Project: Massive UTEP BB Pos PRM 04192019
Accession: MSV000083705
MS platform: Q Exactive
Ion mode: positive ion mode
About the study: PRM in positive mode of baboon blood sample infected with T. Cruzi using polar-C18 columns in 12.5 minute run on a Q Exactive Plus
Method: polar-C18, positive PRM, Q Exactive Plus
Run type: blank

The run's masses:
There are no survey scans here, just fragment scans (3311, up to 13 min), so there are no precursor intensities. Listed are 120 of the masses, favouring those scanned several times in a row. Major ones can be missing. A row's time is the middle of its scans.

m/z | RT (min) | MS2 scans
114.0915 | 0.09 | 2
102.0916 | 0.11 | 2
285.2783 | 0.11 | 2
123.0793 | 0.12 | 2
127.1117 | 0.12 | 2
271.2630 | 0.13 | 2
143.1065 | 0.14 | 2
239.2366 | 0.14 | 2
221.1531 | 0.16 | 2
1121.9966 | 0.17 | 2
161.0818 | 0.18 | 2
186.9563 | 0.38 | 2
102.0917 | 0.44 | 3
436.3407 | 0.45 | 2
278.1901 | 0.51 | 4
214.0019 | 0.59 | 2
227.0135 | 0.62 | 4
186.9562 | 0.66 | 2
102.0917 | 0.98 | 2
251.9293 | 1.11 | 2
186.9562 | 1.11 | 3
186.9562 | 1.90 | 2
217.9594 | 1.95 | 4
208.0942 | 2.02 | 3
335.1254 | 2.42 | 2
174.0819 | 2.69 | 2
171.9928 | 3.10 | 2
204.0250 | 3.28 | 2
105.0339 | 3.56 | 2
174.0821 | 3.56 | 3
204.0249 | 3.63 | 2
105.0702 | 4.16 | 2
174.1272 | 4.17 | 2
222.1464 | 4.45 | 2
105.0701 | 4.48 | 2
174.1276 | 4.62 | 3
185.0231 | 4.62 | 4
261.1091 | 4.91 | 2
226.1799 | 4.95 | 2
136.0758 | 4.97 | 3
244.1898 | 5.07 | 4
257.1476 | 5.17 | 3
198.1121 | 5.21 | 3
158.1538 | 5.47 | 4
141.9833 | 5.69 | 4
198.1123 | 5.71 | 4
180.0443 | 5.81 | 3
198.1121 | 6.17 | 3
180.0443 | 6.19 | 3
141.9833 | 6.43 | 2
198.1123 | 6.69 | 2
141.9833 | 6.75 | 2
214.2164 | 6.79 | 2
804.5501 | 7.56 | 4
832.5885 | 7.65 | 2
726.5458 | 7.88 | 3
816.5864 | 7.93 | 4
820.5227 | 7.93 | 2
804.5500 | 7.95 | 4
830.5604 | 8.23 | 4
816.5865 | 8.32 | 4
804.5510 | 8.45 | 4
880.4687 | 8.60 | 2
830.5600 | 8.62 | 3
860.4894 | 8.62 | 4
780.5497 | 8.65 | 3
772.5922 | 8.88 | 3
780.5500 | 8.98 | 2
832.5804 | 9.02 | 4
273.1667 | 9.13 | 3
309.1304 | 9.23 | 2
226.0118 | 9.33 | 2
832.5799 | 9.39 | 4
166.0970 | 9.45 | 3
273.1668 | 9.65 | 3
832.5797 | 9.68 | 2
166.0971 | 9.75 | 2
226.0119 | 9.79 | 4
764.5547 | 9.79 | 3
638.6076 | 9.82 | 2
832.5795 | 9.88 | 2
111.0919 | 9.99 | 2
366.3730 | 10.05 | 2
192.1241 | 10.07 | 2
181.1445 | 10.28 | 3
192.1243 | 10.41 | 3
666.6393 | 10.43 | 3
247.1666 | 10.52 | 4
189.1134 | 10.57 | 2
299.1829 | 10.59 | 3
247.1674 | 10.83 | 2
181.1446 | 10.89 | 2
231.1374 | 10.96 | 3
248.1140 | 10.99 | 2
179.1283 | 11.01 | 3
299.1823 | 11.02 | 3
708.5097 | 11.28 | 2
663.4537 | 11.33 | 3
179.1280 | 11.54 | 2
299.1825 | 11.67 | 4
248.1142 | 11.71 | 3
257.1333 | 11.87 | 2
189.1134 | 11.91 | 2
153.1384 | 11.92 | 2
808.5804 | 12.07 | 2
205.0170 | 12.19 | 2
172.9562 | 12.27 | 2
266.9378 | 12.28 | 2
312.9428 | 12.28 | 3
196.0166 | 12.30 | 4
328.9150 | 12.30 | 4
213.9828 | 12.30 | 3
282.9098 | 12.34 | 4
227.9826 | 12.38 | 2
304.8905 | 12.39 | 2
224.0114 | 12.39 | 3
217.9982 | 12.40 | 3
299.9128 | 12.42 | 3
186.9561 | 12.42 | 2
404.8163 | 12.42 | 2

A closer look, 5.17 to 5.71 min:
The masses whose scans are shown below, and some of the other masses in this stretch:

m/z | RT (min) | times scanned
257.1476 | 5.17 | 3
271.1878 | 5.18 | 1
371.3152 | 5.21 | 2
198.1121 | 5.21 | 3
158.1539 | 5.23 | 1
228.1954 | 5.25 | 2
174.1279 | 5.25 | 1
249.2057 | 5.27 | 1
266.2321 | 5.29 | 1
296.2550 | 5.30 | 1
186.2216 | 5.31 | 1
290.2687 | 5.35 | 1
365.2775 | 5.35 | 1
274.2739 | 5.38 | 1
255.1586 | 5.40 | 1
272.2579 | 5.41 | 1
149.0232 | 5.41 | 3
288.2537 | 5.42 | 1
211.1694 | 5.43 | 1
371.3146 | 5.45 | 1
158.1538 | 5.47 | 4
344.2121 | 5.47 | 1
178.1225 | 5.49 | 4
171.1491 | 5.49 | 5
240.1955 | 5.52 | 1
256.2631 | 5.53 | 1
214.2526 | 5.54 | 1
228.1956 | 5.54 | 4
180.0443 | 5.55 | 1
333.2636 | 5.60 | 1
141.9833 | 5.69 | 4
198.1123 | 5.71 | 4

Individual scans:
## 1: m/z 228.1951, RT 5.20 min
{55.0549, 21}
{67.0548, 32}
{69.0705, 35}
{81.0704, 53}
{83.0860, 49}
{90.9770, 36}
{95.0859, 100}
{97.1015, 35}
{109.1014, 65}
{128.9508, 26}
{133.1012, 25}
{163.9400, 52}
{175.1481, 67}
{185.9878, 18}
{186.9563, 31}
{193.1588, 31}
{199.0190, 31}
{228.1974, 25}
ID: Formula only (level 4): ion C13H26NO2+; adduct uncertain.
Assigned peaks: 55.0549: C4H7+; 67.0548: C5H7+; 69.0705: C5H9+; 81.0704: C6H9+; 83.0860: C6H11+; 95.0859: C7H11+; 97.1015: C7H13+; 109.1014: C8H13+; 133.1012: C10H13+; 175.1481: C13H19+ loss of 2 H2O + NH3; 193.1588: C13H21O+ loss of H2O + NH3; 228.1974: precursor

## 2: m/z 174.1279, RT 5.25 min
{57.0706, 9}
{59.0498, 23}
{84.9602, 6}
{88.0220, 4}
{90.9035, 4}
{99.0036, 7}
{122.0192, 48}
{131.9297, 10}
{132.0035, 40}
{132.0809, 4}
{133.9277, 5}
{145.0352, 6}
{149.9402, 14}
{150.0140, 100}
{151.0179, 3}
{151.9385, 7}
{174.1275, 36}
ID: Tentative composition C12H16N+. This spectrum alone may not be enough to confirm it. Much of the strong signal is not assigned to this ion.

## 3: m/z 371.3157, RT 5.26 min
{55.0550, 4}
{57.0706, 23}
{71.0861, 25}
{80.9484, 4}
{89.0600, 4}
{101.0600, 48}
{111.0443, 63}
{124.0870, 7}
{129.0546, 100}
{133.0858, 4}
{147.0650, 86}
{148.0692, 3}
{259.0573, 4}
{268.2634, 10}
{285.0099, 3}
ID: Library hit: Di(2-ethylhexyl) adipate; C22H42O4; [M+H]+; CCCCC(CC)COC(=O)CCCCC(=O)OCC(CC)CCCC. No standard was run, so an isomer is possible. (Lipids and lipid-like molecules / Fatty Acyls).
Assigned peaks: 55.0550: C4H7+; 57.0706: C4H9+; 71.0861: C5H11+; 101.0600: C5H9O2+; 111.0443: C6H7O2+; 129.0546: C6H9O3+; 147.0650: C6H11O4+

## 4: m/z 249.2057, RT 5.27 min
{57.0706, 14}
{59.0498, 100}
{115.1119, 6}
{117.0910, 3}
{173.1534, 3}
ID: Ion C13H29O4+, likely [M+H]+ of C13H28O4; structure open. Likely class: Organooxygen compounds.
Assigned peaks: 57.0706: C4H9+; 59.0498: C3H7O+; 115.1119: C7H15O+
Candidates for C13H28O4 [M+H]+, with the chance of each: 11% Tri(propylene glycol) butyl ether, CCCCOCC(C)OCC(C)OCC(C)O; 4% 2-[2-(2-butoxypropoxy)propoxy]propan-1-ol, CCCCOC(C)COC(C)COC(C)CO; 3% 3-[3-(3-butoxypropoxy)propoxy]propan-1-ol, CCCCOCCCOCCCOCCCO; 82% something else

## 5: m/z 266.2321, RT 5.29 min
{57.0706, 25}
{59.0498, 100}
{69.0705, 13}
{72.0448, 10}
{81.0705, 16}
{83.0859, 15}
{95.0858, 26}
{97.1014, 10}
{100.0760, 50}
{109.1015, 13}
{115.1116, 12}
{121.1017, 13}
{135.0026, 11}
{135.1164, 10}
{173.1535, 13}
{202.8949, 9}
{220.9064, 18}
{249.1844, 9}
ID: Elutes with scan 4, and together they fit one molecule, C13H28O4, as [M+H]+ there and [M+NH4]+ here. So this ion is probably C13H32NO4+.
Assigned peaks: 57.0706: C4H9+; 59.0498: C3H7O+; 69.0705: C5H9+; 81.0705: C6H9+; 83.0859: C6H11+; 95.0858: C7H11+; 97.1014: C7H13+; 109.1015: C8H13+; 115.1116: C7H15O+; 121.1017: C9H13+; 135.1164: C10H15+; 173.1535: C10H21O2+

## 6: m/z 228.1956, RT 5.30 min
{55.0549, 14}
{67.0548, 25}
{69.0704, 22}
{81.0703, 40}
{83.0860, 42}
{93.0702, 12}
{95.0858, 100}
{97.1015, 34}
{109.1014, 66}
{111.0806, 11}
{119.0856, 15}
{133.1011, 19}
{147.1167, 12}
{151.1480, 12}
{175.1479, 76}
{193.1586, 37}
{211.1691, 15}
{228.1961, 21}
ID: The ion is C13H26NO2+. Likely class: Fatty Acyls.
Assigned peaks: 55.0549: C4H7+; 67.0548: C5H7+; 69.0704: C5H9+; 81.0703: C6H9+; 83.0860: C6H11+; 93.0702: C7H9+; 95.0858: C7H11+; 97.1015: C7H13+; 109.1014: C8H13+; 111.0806: C7H11O+; 119.0856: C9H11+; 133.1011: C10H13+; 147.1167: C11H15+; 151.1480: C11H19+ loss of C2H7NO2; 175.1479: C13H19+ loss of 2 H2O + NH3; 193.1586: C13H21O+ loss of H2O + NH3; 211.1691: C13H23O2+ loss of NH3; 228.1961: precursor

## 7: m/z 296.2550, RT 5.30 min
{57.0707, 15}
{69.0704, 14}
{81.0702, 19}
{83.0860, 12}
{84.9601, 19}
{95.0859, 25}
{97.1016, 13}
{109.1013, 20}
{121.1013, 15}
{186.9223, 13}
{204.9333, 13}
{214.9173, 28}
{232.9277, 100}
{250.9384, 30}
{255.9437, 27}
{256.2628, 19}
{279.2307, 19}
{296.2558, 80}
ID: Tentative composition C16H35NNaO2+. Another ion of the same compound would help confirm this.

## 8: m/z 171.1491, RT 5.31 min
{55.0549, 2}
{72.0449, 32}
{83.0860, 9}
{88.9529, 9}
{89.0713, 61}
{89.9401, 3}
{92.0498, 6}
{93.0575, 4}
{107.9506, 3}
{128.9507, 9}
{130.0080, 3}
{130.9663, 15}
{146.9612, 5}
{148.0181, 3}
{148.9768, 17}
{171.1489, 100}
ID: The ion is C9H19N2O+.
Assigned peaks: 72.0449: C3H6NO+ loss of C6H13N; 83.0860: C6H11+ loss of C3H8N2O; 89.0713: C3H9N2O+ loss of C6H10; 92.0498: C6H6N+; 171.1489: precursor
Candidates for C9H18N2O [M+H]+, with the chance of each: 18% 3-Cyclohexyl-1,1-dimethylurea, CN(C)C(=O)NC1CCCCC1; 82% something else

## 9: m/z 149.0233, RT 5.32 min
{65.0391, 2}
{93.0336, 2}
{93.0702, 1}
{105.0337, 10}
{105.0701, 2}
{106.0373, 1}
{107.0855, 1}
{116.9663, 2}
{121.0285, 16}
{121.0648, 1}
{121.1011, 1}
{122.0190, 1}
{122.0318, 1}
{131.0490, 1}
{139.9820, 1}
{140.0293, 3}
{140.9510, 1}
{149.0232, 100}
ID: The ion is C8H5O3+.
Assigned peaks: 65.0391: C5H5+ loss of C3O3; 93.0336: C6H5O+ loss of C2O2; 105.0337: C7H5O+ loss of CO2; 121.0285: C7H5O2+ loss of CO; 149.0232: precursor

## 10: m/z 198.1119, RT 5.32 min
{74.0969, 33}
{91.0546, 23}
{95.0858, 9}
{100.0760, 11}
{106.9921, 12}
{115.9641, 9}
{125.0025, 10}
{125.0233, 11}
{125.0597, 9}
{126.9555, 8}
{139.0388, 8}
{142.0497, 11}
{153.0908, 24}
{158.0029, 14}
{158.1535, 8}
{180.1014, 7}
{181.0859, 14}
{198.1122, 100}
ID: The ion is C10H16NO3+.
Assigned peaks: 74.0969: C4H12N+; 91.0546: C7H7+; 95.0858: C7H11+; 100.0760: C5H10NO+ loss of C5H6O2; 125.0233: C6H5O3+ loss of C4H11N; 125.0597: C7H9O2+ loss of C3H7NO; 139.0388: C7H7O3+ loss of C3H9N; 142.0497: C6H8NO3+ loss of C4H8; 153.0908: C9H13O2+ loss of CH3NO; 180.1014: C10H14NO2+ loss of H2O; 181.0859: C10H13O3+ loss of NH3; 198.1122: precursor

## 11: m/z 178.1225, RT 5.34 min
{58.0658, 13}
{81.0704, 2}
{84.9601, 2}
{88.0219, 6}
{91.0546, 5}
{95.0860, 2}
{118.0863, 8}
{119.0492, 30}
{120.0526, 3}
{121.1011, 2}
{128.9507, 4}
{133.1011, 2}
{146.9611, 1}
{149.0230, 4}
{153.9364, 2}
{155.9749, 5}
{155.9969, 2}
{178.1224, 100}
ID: Ion C11H16NO+, likely [M+H]+ of C11H15NO; structure open.
Assigned peaks: 58.0658: C3H8N+; 81.0704: C6H9+ loss of C5H7NO; 91.0546: C7H7+ loss of C4H9NO; 95.0860: C7H11+ loss of C4H5NO; 119.0492: C8H7O+ loss of C3H9N; 121.1011: C9H13+ loss of C2H3NO; 133.1011: C10H13+ loss of CH3NO; 178.1224: precursor

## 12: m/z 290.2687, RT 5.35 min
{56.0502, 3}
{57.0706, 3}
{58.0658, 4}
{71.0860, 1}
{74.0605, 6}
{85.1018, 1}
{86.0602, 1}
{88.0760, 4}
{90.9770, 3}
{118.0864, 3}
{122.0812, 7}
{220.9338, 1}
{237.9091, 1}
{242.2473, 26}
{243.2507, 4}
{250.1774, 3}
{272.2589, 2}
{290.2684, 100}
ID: Ion C16H36NO3+, likely [M+H]+ of C16H35NO3; structure open. Likely class: Organonitrogen compounds.
Assigned peaks: 56.0502: C3H6N+; 57.0706: C4H9+; 58.0658: C3H8N+; 71.0860: C5H11+; 74.0605: C3H8NO+; 86.0602: C4H8NO+; 88.0760: C4H10NO+; 118.0864: C5H12NO2+; 122.0812: C4H12NO3+; 242.2473: C15H32NO+ loss of CH4O2; 272.2589: C16H34NO2+ loss of H2O; 290.2684: precursor
Candidates for C16H35NO3 [M+H]+, with the chance of each: 49% N,N-bis(2-hydroxyethyl)dodecan-1-amine oxide, CCCCCCCCCCCC[N+]([O-])(CCO)CCO; 51% something else

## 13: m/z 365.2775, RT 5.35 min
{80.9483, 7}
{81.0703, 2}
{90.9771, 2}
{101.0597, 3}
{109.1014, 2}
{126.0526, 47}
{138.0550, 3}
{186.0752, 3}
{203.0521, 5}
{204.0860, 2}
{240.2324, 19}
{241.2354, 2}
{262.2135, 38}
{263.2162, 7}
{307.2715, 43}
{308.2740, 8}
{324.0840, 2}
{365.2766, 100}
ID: Lauramidopropyl betaine, CCCCCCCCCCCC(=O)NCCC[N+](C)(C)CC(=O)[O-] or a close isomer (C19H38N2O3, [M+Na]+). Likely class: Carboxylic acids and derivatives.
Assigned peaks: 81.0703: C6H9+; 101.0597: C5H9O2+; 109.1014: C8H13+; 126.0526: C4H9NNaO2+; 138.0550: C7H8NO2+; 240.2324: C15H30NO+; 262.2135: C15H29NNaO+; 307.2715: C17H36N2NaO+ loss of C2H2O2; 365.2766: precursor

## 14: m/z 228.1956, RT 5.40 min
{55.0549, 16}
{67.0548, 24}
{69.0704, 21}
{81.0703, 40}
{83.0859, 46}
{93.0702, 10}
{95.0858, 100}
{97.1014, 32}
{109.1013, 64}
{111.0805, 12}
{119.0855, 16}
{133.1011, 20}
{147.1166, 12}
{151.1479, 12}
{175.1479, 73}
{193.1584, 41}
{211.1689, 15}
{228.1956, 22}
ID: The ion is C13H26NO2+. Likely class: Fatty Acyls.
Assigned peaks: 55.0549: C4H7+; 67.0548: C5H7+; 69.0704: C5H9+; 81.0703: C6H9+; 83.0859: C6H11+; 93.0702: C7H9+; 95.0858: C7H11+; 97.1014: C7H13+; 109.1013: C8H13+; 111.0805: C7H11O+; 119.0855: C9H11+; 133.1011: C10H13+; 147.1166: C11H15+; 151.1479: C11H19+ loss of C2H7NO2; 175.1479: C13H19+ loss of 2 H2O + NH3; 193.1584: C13H21O+ loss of H2O + NH3; 211.1689: C13H23O2+ loss of NH3; 228.1956: precursor

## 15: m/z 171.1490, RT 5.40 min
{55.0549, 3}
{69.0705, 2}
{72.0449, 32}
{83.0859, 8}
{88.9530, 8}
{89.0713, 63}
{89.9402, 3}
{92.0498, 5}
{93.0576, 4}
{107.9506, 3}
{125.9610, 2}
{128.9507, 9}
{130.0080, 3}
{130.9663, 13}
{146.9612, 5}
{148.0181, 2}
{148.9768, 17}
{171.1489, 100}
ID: Ion C9H19N2O+, likely [M+H]+ of C9H18N2O; structure open.
Assigned peaks: 55.0549: C4H7+; 72.0449: C3H6NO+ loss of C6H13N; 83.0859: C6H11+ loss of C3H8N2O; 89.0713: C3H9N2O+ loss of C6H10; 92.0498: C6H6N+; 171.1489: precursor
Candidates for C9H18N2O [M+H]+, with the chance of each: 36% 3-Cyclohexyl-1,1-dimethylurea, CN(C)C(=O)NC1CCCCC1; 64% something else

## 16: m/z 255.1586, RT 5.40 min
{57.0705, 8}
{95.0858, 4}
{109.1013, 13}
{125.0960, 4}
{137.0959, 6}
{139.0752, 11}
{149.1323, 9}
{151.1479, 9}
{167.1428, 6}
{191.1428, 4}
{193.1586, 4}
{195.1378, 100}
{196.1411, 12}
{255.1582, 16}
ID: The ion is C14H23O4+.
Assigned peaks: 57.0705: C4H9+; 95.0858: C7H11+; 109.1013: C8H13+; 137.0959: C9H13O+; 139.0752: C8H11O2+; 149.1323: C11H17+; 151.1479: C11H19+; 167.1428: C11H19O+ loss of C3H4O3; 191.1428: C13H19O+ loss of CH2O2 + H2O; 193.1586: C13H21O+ loss of CH2O3; 195.1378: C12H19O2+ loss of C2H4O2; 255.1582: precursor

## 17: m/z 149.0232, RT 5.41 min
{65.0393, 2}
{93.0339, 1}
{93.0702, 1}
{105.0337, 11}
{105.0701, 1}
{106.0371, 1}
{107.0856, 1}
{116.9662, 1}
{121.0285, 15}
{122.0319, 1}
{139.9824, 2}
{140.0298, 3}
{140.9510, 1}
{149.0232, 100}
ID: The ion is C8H5O3+.
Assigned peaks: 65.0393: C5H5+ loss of C3O3; 93.0339: C6H5O+ loss of C2O2; 105.0337: C7H5O+ loss of CO2; 121.0285: C7H5O2+ loss of CO; 149.0232: precursor

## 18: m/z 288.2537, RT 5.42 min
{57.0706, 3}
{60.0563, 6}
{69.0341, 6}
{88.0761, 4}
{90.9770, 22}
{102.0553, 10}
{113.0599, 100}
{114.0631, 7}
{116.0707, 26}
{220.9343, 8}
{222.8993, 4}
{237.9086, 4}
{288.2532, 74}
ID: Ion C16H34NO3+, likely [M+H]+ of C16H33NO3; structure open.
Assigned peaks: 69.0341: C4H5O+; 102.0553: C4H8NO2+; 113.0599: C6H9O2+; 116.0707: C5H10NO2+; 288.2532: precursor

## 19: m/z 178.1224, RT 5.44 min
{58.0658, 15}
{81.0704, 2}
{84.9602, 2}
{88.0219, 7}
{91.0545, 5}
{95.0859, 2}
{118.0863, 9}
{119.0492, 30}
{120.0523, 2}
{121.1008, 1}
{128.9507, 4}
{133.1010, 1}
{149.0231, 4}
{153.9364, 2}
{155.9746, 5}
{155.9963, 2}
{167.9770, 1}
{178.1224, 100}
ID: Ion C11H16NO+, likely [M+H]+ of C11H15NO; structure open.
Assigned peaks: 58.0658: C3H8N+; 81.0704: C6H9+ loss of C5H7NO; 91.0545: C7H7+ loss of C4H9NO; 95.0859: C7H11+ loss of C4H5NO; 119.0492: C8H7O+ loss of C3H9N; 121.1008: C9H13+ loss of C2H3NO; 133.1010: C10H13+ loss of CH3NO; 178.1224: precursor

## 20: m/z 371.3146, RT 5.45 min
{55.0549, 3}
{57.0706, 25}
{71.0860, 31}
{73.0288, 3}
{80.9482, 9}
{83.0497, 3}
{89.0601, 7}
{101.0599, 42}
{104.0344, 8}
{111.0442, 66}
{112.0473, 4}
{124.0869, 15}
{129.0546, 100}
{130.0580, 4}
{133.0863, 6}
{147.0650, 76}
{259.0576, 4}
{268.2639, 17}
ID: Tentative: Di(2-ethylhexyl) adipate (C22H42O4, [M+H]+), CCCCC(CC)COC(=O)CCCCC(=O)OCC(CC)CCCC, or a close isomer. Belongs to Lipids and lipid-like molecules > Fatty Acyls.
Assigned peaks: 55.0549: C4H7+; 57.0706: C4H9+; 71.0860: C5H11+; 83.0497: C5H7O+; 101.0599: C5H9O2+; 111.0442: C6H7O2+; 129.0546: C6H9O3+; 147.0650: C6H11O4+

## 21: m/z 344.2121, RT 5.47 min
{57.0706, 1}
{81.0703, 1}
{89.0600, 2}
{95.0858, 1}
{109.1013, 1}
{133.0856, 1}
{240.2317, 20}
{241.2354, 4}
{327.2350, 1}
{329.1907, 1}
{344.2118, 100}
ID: By mass alone: 95.0858 C7H11+, 89.0600 C4H9O2+, 81.0703 C6H9+, 57.0706 C4H9+.

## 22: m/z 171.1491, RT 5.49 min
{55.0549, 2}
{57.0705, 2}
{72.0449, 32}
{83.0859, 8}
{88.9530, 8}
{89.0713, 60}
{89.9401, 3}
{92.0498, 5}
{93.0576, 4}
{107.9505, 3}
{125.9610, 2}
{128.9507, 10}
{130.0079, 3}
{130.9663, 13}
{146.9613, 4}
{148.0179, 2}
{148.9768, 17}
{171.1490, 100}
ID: Ion C9H19N2O+, likely [M+H]+ of C9H18N2O; structure open.
Assigned peaks: 72.0449: C3H6NO+ loss of C6H13N; 83.0859: C6H11+ loss of C3H8N2O; 89.0713: C3H9N2O+ loss of C6H10; 92.0498: C6H6N+; 171.1490: precursor
Candidates for C9H18N2O [M+H]+, with the chance of each: 36% 3-Cyclohexyl-1,1-dimethylurea, CN(C)C(=O)NC1CCCCC1; 64% something else

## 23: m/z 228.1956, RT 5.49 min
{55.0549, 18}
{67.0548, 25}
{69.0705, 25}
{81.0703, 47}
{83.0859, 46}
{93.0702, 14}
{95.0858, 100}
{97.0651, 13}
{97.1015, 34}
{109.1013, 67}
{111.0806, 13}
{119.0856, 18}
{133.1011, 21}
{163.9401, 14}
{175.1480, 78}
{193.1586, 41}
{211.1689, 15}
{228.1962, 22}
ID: The ion is C13H26NO2+. Likely class: Fatty Acyls.
Assigned peaks: 55.0549: C4H7+; 67.0548: C5H7+; 69.0705: C5H9+; 81.0703: C6H9+; 83.0859: C6H11+; 93.0702: C7H9+; 95.0858: C7H11+; 97.0651: C6H9O+; 97.1015: C7H13+; 109.1013: C8H13+; 111.0806: C7H11O+; 119.0856: C9H11+; 133.1011: C10H13+; 175.1480: C13H19+ loss of 2 H2O + NH3; 193.1586: C13H21O+ loss of H2O + NH3; 211.1689: C13H23O2+ loss of NH3; 228.1962: precursor

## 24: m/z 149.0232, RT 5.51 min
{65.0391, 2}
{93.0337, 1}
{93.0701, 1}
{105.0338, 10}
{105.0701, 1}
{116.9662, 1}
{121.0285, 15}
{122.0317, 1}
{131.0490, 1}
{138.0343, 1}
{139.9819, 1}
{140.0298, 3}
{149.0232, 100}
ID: The ion is C8H5O3+.
Assigned peaks: 65.0391: C5H5+ loss of C3O3; 93.0337: C6H5O+ loss of C2O2; 105.0338: C7H5O+ loss of CO2; 121.0285: C7H5O2+ loss of CO; 149.0232: precursor

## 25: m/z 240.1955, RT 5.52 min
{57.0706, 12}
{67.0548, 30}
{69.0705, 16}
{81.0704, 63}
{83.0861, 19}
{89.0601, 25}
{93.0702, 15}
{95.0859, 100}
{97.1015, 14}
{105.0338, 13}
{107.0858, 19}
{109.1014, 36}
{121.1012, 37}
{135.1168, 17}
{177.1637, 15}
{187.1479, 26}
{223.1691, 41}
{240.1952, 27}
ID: The ion is C14H26NO2+.
Assigned peaks: 57.0706: C4H9+; 67.0548: C5H7+; 69.0705: C5H9+; 81.0704: C6H9+; 83.0861: C6H11+; 93.0702: C7H9+; 95.0859: C7H11+; 97.1015: C7H13+; 105.0338: C7H5O+; 107.0858: C8H11+; 109.1014: C8H13+; 121.1012: C9H13+; 135.1168: C10H15+; 177.1637: C13H21+ loss of CH5NO2; 187.1479: C14H19+ loss of 2 H2O + NH3; 223.1691: C14H23O2+ loss of NH3; 240.1952: precursor

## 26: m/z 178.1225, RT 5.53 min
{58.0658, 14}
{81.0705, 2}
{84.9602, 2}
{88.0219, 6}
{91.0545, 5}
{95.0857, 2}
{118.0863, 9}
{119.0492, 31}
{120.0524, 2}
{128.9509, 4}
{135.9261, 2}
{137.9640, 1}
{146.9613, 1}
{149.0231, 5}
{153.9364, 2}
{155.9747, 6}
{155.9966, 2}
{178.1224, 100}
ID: Ion C11H16NO+, likely [M+H]+ of C11H15NO; structure open.
Assigned peaks: 58.0658: C3H8N+; 81.0705: C6H9+ loss of C5H7NO; 91.0545: C7H7+ loss of C4H9NO; 95.0857: C7H11+ loss of C4H5NO; 119.0492: C8H7O+ loss of C3H9N; 178.1224: precursor

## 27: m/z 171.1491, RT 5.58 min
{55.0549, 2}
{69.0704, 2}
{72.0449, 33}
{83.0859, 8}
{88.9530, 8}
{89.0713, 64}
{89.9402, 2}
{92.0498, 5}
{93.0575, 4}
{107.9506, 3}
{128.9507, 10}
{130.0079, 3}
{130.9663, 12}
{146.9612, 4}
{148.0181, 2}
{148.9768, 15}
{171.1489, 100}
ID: Ion C9H19N2O+, likely [M+H]+ of C9H18N2O; structure open.
Assigned peaks: 72.0449: C3H6NO+ loss of C6H13N; 83.0859: C6H11+ loss of C3H8N2O; 89.0713: C3H9N2O+ loss of C6H10; 92.0498: C6H6N+; 171.1489: precursor
Candidates for C9H18N2O [M+H]+, with the chance of each: 36% 3-Cyclohexyl-1,1-dimethylurea, CN(C)C(=O)NC1CCCCC1; 64% something else

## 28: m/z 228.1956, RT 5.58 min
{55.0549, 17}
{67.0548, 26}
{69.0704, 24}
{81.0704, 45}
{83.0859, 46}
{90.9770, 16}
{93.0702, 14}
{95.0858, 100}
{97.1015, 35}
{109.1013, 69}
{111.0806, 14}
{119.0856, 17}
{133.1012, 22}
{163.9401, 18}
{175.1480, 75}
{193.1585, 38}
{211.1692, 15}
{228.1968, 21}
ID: The ion is C13H26NO2+. Likely class: Fatty Acyls.
Assigned peaks: 55.0549: C4H7+; 67.0548: C5H7+; 69.0704: C5H9+; 81.0704: C6H9+; 83.0859: C6H11+; 93.0702: C7H9+; 95.0858: C7H11+; 97.1015: C7H13+; 109.1013: C8H13+; 111.0806: C7H11O+; 119.0856: C9H11+; 133.1012: C10H13+; 175.1480: C13H19+ loss of 2 H2O + NH3; 193.1585: C13H21O+ loss of H2O + NH3; 211.1692: C13H23O2+ loss of NH3; 228.1968: precursor

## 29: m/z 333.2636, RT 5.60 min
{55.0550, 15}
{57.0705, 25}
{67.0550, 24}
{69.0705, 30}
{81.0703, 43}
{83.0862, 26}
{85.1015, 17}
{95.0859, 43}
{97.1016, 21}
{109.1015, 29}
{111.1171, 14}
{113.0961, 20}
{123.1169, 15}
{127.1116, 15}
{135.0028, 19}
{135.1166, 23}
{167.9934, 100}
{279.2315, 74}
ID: The ion is C18H37O5+. Likely class: Fatty Acyls.
Assigned peaks: 55.0550: C4H7+; 57.0705: C4H9+; 67.0550: C5H7+; 69.0705: C5H9+; 81.0703: C6H9+; 83.0862: C6H11+; 85.1015: C6H13+; 95.0859: C7H11+; 97.1016: C7H13+; 109.1015: C8H13+; 111.1171: C8H15+; 113.0961: C7H13O+; 123.1169: C9H15+; 127.1116: C8H15O+; 135.1166: C10H15+; 279.2315: C18H31O2+ loss of 3 H2O

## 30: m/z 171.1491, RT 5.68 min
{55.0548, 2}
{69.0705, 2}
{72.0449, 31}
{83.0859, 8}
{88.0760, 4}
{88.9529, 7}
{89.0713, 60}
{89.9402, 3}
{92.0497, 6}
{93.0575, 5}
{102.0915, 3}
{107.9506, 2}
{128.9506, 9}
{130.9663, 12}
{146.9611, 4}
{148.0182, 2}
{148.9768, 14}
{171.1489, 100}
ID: Ion C9H19N2O+, likely [M+H]+ of C9H18N2O; structure open.
Assigned peaks: 72.0449: C3H6NO+ loss of C6H13N; 83.0859: C6H11+ loss of C3H8N2O; 88.0760: C4H10NO+ loss of C5H9N; 89.0713: C3H9N2O+ loss of C6H10; 92.0497: C6H6N+; 102.0915: C5H12NO+ loss of C4H7N; 171.1489: precursor
Candidates for C9H18N2O [M+H]+, with the chance of each: 36% 3-Cyclohexyl-1,1-dimethylurea, CN(C)C(=O)NC1CCCCC1; 64% something else

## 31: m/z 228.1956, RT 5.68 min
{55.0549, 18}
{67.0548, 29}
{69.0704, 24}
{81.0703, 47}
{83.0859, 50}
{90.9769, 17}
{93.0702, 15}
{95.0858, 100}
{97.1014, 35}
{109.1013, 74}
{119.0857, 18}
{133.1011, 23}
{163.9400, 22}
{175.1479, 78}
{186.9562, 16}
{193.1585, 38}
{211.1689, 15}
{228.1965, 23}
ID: The ion is C13H26NO2+. Likely class: Fatty Acyls.
Assigned peaks: 55.0549: C4H7+; 67.0548: C5H7+; 69.0704: C5H9+; 81.0703: C6H9+; 83.0859: C6H11+; 93.0702: C7H9+; 95.0858: C7H11+; 97.1014: C7H13+; 109.1013: C8H13+; 119.0857: C9H11+; 133.1011: C10H13+; 175.1479: C13H19+ loss of 2 H2O + NH3; 193.1585: C13H21O+ loss of H2O + NH3; 211.1689: C13H23O2+ loss of NH3; 228.1965: precursor

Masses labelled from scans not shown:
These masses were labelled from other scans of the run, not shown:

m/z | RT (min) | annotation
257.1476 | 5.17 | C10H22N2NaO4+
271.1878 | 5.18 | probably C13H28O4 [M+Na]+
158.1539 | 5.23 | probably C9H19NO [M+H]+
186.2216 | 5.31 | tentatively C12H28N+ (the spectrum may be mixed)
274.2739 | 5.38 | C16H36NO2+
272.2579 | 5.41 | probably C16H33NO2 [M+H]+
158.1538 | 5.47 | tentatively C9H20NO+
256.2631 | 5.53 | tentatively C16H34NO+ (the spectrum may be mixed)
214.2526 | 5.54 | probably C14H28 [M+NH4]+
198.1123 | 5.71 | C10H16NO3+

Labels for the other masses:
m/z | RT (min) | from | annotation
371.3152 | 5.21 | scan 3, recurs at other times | putatively Di(2-ethylhexyl) adipate, C22H42O4 [M+H]+, usually a lab contaminant (perhaps background, or a peak's tail)
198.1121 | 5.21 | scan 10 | C10H16NO3+
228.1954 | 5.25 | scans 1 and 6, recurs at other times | C13H26NO2+ (perhaps background, or a peak's tail)
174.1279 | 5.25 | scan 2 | tentatively C12H16N+ (the spectrum may be mixed)
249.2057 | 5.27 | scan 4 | probably C13H28O4 [M+H]+
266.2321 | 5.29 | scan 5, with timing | probably [M+NH4]+ of the molecule that gives 249.2057 (C13H28O4)
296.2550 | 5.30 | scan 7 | tentatively C16H35NNaO2+
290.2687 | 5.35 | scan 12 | probably C16H35NO3 [M+H]+
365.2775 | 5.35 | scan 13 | Lauramidopropyl betaine or an isomer, C19H38N2O3 [M+Na]+, usually a lab contaminant
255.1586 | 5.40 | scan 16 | C14H23O4+
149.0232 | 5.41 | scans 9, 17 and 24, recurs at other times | C8H5O3+ (perhaps background, or a peak's tail)
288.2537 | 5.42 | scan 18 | probably C16H33NO3 [M+H]+
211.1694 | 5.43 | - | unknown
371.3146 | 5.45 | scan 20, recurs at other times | tentatively Di(2-ethylhexyl) adipate or an isomer, C22H42O4 [M+H]+, usually a lab contaminant (perhaps background, or a peak's tail)
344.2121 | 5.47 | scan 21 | unknown
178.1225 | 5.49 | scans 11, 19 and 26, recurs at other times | probably C11H15NO [M+H]+ (perhaps background, or a peak's tail)
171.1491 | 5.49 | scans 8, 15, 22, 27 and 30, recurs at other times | probably C9H18N2O [M+H]+ (perhaps background, or a peak's tail)
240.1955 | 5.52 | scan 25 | C14H26NO2+
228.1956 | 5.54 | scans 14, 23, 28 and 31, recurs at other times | C13H26NO2+ (perhaps background, or a peak's tail)
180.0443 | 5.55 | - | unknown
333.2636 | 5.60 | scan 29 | C18H37O5+
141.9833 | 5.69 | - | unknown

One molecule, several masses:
- At 5.27 min, 2 masses probably come from one molecule, C13H28O4: 249.2057 [M+H]+ and 266.2321 [M+NH4]+.